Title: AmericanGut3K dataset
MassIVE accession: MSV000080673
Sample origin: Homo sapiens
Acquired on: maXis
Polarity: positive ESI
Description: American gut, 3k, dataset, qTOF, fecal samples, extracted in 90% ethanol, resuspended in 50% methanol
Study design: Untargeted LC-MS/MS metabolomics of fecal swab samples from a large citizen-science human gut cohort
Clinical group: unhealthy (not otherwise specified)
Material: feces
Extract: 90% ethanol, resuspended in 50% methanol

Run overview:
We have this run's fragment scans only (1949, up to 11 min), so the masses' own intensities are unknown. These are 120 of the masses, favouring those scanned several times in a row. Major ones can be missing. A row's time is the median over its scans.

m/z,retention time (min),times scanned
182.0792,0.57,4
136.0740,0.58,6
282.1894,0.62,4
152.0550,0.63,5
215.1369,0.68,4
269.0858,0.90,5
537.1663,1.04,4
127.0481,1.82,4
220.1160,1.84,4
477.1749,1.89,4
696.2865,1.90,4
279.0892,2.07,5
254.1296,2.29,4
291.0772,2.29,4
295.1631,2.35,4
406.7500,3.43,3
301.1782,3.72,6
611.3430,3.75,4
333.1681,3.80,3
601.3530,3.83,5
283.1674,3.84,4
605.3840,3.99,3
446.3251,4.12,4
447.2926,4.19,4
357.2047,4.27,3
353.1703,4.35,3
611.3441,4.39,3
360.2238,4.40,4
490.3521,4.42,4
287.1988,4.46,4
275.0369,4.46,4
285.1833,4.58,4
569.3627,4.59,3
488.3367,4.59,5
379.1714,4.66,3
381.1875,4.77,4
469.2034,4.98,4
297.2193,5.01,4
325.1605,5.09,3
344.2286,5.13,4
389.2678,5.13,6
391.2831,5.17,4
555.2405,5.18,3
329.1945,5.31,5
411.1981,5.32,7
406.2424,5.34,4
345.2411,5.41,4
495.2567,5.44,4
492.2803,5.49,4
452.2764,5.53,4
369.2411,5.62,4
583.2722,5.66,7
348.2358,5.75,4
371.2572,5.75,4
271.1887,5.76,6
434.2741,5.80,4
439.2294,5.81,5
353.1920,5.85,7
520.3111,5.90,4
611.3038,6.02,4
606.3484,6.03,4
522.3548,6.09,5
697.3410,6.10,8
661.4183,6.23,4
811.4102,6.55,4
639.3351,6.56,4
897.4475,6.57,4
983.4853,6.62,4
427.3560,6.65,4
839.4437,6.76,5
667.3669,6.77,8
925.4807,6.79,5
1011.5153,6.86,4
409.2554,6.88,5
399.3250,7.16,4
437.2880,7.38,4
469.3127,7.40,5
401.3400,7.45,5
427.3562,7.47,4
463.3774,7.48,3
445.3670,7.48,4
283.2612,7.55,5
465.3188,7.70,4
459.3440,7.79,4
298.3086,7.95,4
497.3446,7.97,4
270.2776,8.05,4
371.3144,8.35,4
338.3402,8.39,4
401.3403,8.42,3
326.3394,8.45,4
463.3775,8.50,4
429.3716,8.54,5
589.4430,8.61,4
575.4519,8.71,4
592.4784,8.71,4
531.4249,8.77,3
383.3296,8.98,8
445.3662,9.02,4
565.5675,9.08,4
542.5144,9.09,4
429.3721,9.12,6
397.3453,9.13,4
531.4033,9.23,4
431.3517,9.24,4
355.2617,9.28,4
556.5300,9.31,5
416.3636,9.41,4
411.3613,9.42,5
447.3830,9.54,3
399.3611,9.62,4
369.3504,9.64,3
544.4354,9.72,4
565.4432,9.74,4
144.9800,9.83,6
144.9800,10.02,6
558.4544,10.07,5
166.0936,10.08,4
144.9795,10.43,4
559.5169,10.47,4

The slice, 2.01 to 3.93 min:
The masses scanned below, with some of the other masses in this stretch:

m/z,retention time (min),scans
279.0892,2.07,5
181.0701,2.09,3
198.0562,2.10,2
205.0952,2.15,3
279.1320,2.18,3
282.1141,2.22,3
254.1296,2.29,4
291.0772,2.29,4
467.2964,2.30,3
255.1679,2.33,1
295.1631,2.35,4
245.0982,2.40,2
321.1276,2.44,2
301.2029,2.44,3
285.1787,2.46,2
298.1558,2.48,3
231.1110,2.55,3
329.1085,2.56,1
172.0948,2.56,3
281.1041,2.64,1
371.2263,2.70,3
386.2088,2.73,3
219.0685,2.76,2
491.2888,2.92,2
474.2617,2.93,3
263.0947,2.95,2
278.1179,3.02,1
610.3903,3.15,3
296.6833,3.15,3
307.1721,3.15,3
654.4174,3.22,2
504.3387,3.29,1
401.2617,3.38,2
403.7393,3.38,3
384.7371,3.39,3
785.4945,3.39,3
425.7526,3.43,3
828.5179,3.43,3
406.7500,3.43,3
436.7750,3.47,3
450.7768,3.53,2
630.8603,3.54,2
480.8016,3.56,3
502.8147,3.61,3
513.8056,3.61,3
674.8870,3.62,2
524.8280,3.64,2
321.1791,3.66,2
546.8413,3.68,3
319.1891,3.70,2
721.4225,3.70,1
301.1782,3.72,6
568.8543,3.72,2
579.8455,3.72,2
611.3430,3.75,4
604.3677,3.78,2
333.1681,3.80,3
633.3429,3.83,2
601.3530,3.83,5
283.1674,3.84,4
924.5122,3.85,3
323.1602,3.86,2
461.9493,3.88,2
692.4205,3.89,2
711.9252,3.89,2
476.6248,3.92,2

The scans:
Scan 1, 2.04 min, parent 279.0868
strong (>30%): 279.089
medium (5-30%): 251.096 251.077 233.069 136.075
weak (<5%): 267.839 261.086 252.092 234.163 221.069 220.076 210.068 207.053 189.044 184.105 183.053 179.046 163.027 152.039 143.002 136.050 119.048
Unassigned.

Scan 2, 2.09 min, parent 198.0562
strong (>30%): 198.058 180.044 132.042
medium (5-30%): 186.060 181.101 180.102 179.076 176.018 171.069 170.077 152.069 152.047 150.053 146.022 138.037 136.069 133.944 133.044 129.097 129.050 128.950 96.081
Mass differences fit H2O to 180.044, CH4S to 150.053.

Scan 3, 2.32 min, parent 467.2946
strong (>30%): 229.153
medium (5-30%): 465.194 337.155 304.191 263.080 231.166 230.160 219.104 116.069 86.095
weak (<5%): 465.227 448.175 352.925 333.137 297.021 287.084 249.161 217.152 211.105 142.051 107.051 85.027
Fragments with one fitting formula: 116.069 C5H10NO2+, 86.095 C5H12N+.

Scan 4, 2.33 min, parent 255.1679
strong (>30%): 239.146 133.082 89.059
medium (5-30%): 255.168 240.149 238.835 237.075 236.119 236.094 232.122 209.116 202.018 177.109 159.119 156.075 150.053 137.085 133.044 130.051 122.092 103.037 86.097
Fragments with one fitting formula: 103.037 C4H7O3+, 89.059 C4H9O2+. Often a marker: 89.059 (polyethylene glycol unit); isomers are possible.

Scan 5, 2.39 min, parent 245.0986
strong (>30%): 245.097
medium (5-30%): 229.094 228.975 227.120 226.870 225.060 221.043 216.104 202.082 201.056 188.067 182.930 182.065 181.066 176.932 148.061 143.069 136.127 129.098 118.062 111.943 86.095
Fragments with one fitting formula: 86.095 C5H12N+. Often a marker: 86.095 (leucine or isoleucine immonium); isomers are possible.

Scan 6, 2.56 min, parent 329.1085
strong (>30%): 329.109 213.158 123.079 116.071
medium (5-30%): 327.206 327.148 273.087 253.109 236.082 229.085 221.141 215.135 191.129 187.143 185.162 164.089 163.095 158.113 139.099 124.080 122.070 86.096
Best ion formula, uncertain: C17H17N2O5+. A better scan would help confirm this.

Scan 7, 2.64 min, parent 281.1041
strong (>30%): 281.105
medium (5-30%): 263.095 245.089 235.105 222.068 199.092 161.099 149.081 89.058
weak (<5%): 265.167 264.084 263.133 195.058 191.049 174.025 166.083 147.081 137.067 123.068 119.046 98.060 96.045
Fragments with one fitting formula: 98.060 C5H8NO+, 89.058 C4H9O2+. Often a marker: 89.058 (polyethylene glycol unit); isomers are possible. Candidate ion formulas, none certain: C12H17N4O2S+, score 0.24.

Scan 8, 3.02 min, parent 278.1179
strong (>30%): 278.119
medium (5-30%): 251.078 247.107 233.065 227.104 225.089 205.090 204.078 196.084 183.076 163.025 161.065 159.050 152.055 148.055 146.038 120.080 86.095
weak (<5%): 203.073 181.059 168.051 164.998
Fragments with one fitting formula: 120.080 C8H10N+, 86.095 C5H12N+. Often a marker: 120.080 (phenylalanine immonium), 86.095 (leucine or isoleucine immonium); isomers are possible.

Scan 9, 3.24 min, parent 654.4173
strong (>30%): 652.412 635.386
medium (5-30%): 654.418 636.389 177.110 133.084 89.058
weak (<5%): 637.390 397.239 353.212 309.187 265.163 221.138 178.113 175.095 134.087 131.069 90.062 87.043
Best ion formula, uncertain: C28H62NO15+. What was isolated is the M+2 isotope of that ion.

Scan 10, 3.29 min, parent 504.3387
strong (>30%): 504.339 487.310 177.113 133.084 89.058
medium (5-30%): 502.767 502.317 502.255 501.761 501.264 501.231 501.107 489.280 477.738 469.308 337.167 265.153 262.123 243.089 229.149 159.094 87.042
Mass differences fit NH3 to 487.310. Fragments with one fitting formula: 89.058 C4H9O2+, 87.042 C4H7O2+. Often a marker: 89.058 (polyethylene glycol unit); isomers are possible.

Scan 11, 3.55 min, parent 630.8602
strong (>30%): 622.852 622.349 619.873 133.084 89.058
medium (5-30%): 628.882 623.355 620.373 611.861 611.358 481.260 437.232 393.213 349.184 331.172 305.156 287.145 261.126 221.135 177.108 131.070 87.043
Fragments with one fitting formula: 89.058 C4H9O2+, 87.043 C4H7O2+. Often a marker: 89.058 (polyethylene glycol unit); isomers are possible.

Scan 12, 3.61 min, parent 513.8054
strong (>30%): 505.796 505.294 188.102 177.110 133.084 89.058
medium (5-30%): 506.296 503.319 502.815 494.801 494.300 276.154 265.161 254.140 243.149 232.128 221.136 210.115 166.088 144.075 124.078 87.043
Fragments with one fitting formula: 89.058 C4H9O2+, 87.043 C4H7O2+. Often a marker: 89.058 (polyethylene glycol unit); isomers are possible.

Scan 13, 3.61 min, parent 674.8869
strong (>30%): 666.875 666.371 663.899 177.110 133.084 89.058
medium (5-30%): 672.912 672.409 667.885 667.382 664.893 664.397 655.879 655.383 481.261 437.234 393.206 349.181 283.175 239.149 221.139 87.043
Fragments with one fitting formula: 89.058 C4H9O2+, 87.043 C4H7O2+. Often a marker: 89.058 (polyethylene glycol unit); isomers are possible.

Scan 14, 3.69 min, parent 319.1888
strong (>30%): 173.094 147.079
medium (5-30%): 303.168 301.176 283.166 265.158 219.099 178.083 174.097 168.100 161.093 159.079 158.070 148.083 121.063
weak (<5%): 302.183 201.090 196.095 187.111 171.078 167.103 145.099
Ion C19H27O4+, likely [M+H]+ of C19H26O4; structure open.
Fragment ions: m/z 301.176 C19H25O3+; m/z 283.166 C19H23O2+; m/z 219.099 C13H15O3+; m/z 201.090 C13H13O2+; m/z 173.094 C12H13O+; m/z 159.079 C11H11O+; m/z 147.079 C10H11O+; m/z 121.063 C8H9O+

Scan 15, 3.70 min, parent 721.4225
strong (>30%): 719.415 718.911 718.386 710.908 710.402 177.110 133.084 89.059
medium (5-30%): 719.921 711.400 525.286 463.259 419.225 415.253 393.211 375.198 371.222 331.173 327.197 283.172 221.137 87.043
Fragments with one fitting formula: 89.059 C4H9O2+, 87.043 C4H7O2+. Often a marker: 89.059 (polyethylene glycol unit); isomers are possible.

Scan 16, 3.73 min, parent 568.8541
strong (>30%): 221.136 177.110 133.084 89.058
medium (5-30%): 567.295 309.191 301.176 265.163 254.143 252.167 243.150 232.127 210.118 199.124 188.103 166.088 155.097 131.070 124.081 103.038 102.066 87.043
Fragments with one fitting formula: 103.038 C4H7O3+, 89.058 C4H9O2+, 87.043 C4H7O2+. Often a marker: 89.058 (polyethylene glycol unit); isomers are possible.

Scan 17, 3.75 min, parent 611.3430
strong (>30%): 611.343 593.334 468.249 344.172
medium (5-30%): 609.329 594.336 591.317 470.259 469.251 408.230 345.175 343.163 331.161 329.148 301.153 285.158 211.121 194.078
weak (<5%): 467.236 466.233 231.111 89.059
Candidate ion formulas, none certain: C30H51N4O7S+, score 0.18.

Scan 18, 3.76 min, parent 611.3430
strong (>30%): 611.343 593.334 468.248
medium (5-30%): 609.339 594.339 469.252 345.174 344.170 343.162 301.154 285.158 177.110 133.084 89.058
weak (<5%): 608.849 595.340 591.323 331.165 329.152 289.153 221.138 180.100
Fragments with one fitting formula: 89.058 C4H9O2+. Often a marker: 89.058 (polyethylene glycol unit); isomers are possible. Candidate ion formulas, none certain: C30H51N4O7S+, score 0.19.

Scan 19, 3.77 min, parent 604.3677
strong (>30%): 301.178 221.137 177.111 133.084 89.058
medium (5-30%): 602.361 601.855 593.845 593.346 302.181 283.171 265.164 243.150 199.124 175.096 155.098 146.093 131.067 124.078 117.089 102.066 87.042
Best ion formula, uncertain: C30H54NO11+. A better scan would help confirm this.
Fragment ions: m/z 301.178 C19H25O3+; m/z 283.171 C12H27O7+; m/z 221.137 C10H21O5+; m/z 177.111 C8H17O4+; m/z 175.096 C8H15O4+; m/z 133.084 C6H13O3+; m/z 117.089 C6H13O2+; m/z 89.058 C4H9O2+; m/z 87.042 C4H7O2+

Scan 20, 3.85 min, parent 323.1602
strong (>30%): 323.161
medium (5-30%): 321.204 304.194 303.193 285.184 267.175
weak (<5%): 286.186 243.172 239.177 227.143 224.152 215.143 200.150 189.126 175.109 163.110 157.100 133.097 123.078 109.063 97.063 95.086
Ion formula C19H24NaO3+; adduct and structure open. Another ion of the same compound would help confirm this.

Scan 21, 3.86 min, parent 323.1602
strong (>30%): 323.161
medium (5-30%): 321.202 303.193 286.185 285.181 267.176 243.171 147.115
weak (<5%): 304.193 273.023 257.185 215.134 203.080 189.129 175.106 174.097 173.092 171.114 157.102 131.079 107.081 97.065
Fragments with one fitting formula: 147.115 C11H15+, 131.079 C5H11N2O2+.

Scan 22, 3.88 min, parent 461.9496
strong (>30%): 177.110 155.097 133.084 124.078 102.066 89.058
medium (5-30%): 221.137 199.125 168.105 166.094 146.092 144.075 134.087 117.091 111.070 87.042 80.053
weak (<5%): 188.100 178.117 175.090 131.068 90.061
Fragments with one fitting formula: 117.091 C6H13O2+, 89.058 C4H9O2+, 87.042 C4H7O2+. Often a marker: 89.058 (polyethylene glycol unit); isomers are possible.

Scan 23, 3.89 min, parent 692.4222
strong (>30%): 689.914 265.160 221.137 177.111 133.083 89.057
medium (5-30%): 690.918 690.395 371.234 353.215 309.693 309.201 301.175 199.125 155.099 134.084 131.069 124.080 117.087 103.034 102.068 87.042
Best ion formula, uncertain: C34H62NO13+. A better scan would help confirm this.
Fragment ions: m/z 371.234 C27H31O+; m/z 309.201 C18H29O4+; m/z 301.175 C19H25O3+; m/z 265.160 C12H25O6+; m/z 221.137 C10H21O5+; m/z 177.111 C8H17O4+; m/z 133.083 C6H13O3+; m/z 131.069 C6H11O3+; m/z 87.042 C4H7O2+

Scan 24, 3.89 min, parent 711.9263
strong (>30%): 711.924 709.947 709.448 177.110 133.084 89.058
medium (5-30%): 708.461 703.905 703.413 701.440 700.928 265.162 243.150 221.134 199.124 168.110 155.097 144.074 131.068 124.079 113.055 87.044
Fragments with one fitting formula: 89.058 C4H9O2+, 87.044 C4H7O2+. Often a marker: 89.058 (polyethylene glycol unit); isomers are possible.

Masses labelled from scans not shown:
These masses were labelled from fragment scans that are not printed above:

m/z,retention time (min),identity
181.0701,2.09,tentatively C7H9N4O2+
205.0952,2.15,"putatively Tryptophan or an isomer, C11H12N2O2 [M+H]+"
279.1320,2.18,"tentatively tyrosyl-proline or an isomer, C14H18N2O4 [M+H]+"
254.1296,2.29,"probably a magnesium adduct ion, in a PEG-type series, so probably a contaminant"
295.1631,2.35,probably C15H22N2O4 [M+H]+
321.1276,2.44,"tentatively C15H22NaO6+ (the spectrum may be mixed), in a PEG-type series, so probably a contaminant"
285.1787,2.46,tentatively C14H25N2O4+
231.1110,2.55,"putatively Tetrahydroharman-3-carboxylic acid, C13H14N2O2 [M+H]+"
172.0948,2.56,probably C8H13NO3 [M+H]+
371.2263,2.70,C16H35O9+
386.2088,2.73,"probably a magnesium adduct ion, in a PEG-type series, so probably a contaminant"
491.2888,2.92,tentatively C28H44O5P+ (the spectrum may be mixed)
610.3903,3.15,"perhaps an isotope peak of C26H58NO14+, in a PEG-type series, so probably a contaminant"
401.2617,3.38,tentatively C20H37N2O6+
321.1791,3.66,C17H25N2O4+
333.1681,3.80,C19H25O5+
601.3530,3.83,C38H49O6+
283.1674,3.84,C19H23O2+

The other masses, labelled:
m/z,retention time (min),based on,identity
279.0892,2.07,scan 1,not assigned
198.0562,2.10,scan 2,not assigned
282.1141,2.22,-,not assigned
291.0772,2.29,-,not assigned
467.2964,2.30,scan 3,not assigned
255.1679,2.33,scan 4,not assigned
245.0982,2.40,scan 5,not assigned
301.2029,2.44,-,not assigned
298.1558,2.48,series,"likely an ethoxylated polymer, in a series 44.026 Da apart in neutral mass"
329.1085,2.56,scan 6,tentatively C17H17N2O5+
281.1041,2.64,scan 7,not assigned
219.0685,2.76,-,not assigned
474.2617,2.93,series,"likely an ethoxylated polymer, in a series 44.026 Da apart in neutral mass"
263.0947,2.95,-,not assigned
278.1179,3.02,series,"likely an ethoxylated polymer, in a series 44.026 Da apart in neutral mass"
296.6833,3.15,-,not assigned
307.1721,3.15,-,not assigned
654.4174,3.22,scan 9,"perhaps an isotope peak of C28H62NO15+, in a PEG-type series, so probably a contaminant"
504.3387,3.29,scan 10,not assigned
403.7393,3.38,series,"likely an ethoxylated polymer, in a series 44.026 Da apart in neutral mass"
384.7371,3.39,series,"likely an ethoxylated polymer, in a series 44.026 Da apart in neutral mass"
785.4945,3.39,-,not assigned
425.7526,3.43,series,"likely an ethoxylated polymer, in a series 44.026 Da apart in neutral mass"
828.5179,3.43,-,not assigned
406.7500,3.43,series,"likely an ethoxylated polymer, in a series 44.026 Da apart in neutral mass"
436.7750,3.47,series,"likely an ethoxylated polymer, in a series 44.026 Da apart in neutral mass"
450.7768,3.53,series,"likely an ethoxylated polymer, in a series 44.026 Da apart in neutral mass"
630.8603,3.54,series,"likely an ethoxylated polymer, in a series 44.026 Da apart in neutral mass"
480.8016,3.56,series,"likely an ethoxylated polymer, in a series 44.026 Da apart in neutral mass"
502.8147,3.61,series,"likely an ethoxylated polymer, in a series 44.026 Da apart in neutral mass"
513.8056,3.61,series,"likely an ethoxylated polymer, in a series 44.026 Da apart in neutral mass"
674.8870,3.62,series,"likely an ethoxylated polymer, in a series 44.026 Da apart in neutral mass"
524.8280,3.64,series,"likely an ethoxylated polymer, in a series 44.026 Da apart in neutral mass"
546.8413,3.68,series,"likely an ethoxylated polymer, in a series 44.026 Da apart in neutral mass"
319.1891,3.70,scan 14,probably C19H26O4 [M+H]+
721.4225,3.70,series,"likely an ethoxylated polymer, in a series 44.026 Da apart in neutral mass"
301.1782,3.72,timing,probably [M+H-H2O]+ of the molecule that gives 319.1891 (C19H26O4)
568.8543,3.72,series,"likely an ethoxylated polymer, in a series 44.026 Da apart in neutral mass"
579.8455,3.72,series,"likely an ethoxylated polymer, in a series 44.026 Da apart in neutral mass"
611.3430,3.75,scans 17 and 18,not assigned
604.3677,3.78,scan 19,tentatively C30H54NO11+
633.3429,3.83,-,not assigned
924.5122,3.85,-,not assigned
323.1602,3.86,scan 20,probably C19H24NaO3+
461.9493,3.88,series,"likely an ethoxylated polymer, in a series 44.026 Da apart in neutral mass"
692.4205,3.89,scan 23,tentatively C34H62NO13+
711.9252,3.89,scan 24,not assigned
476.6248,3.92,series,"likely an ethoxylated polymer, in a series 44.026 Da apart in neutral mass"

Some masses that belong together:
- At 3.70 min, 2 masses probably come from one molecule, C19H26O4: 319.1891 [M+H]+ and 301.1782 [M+H-H2O]+.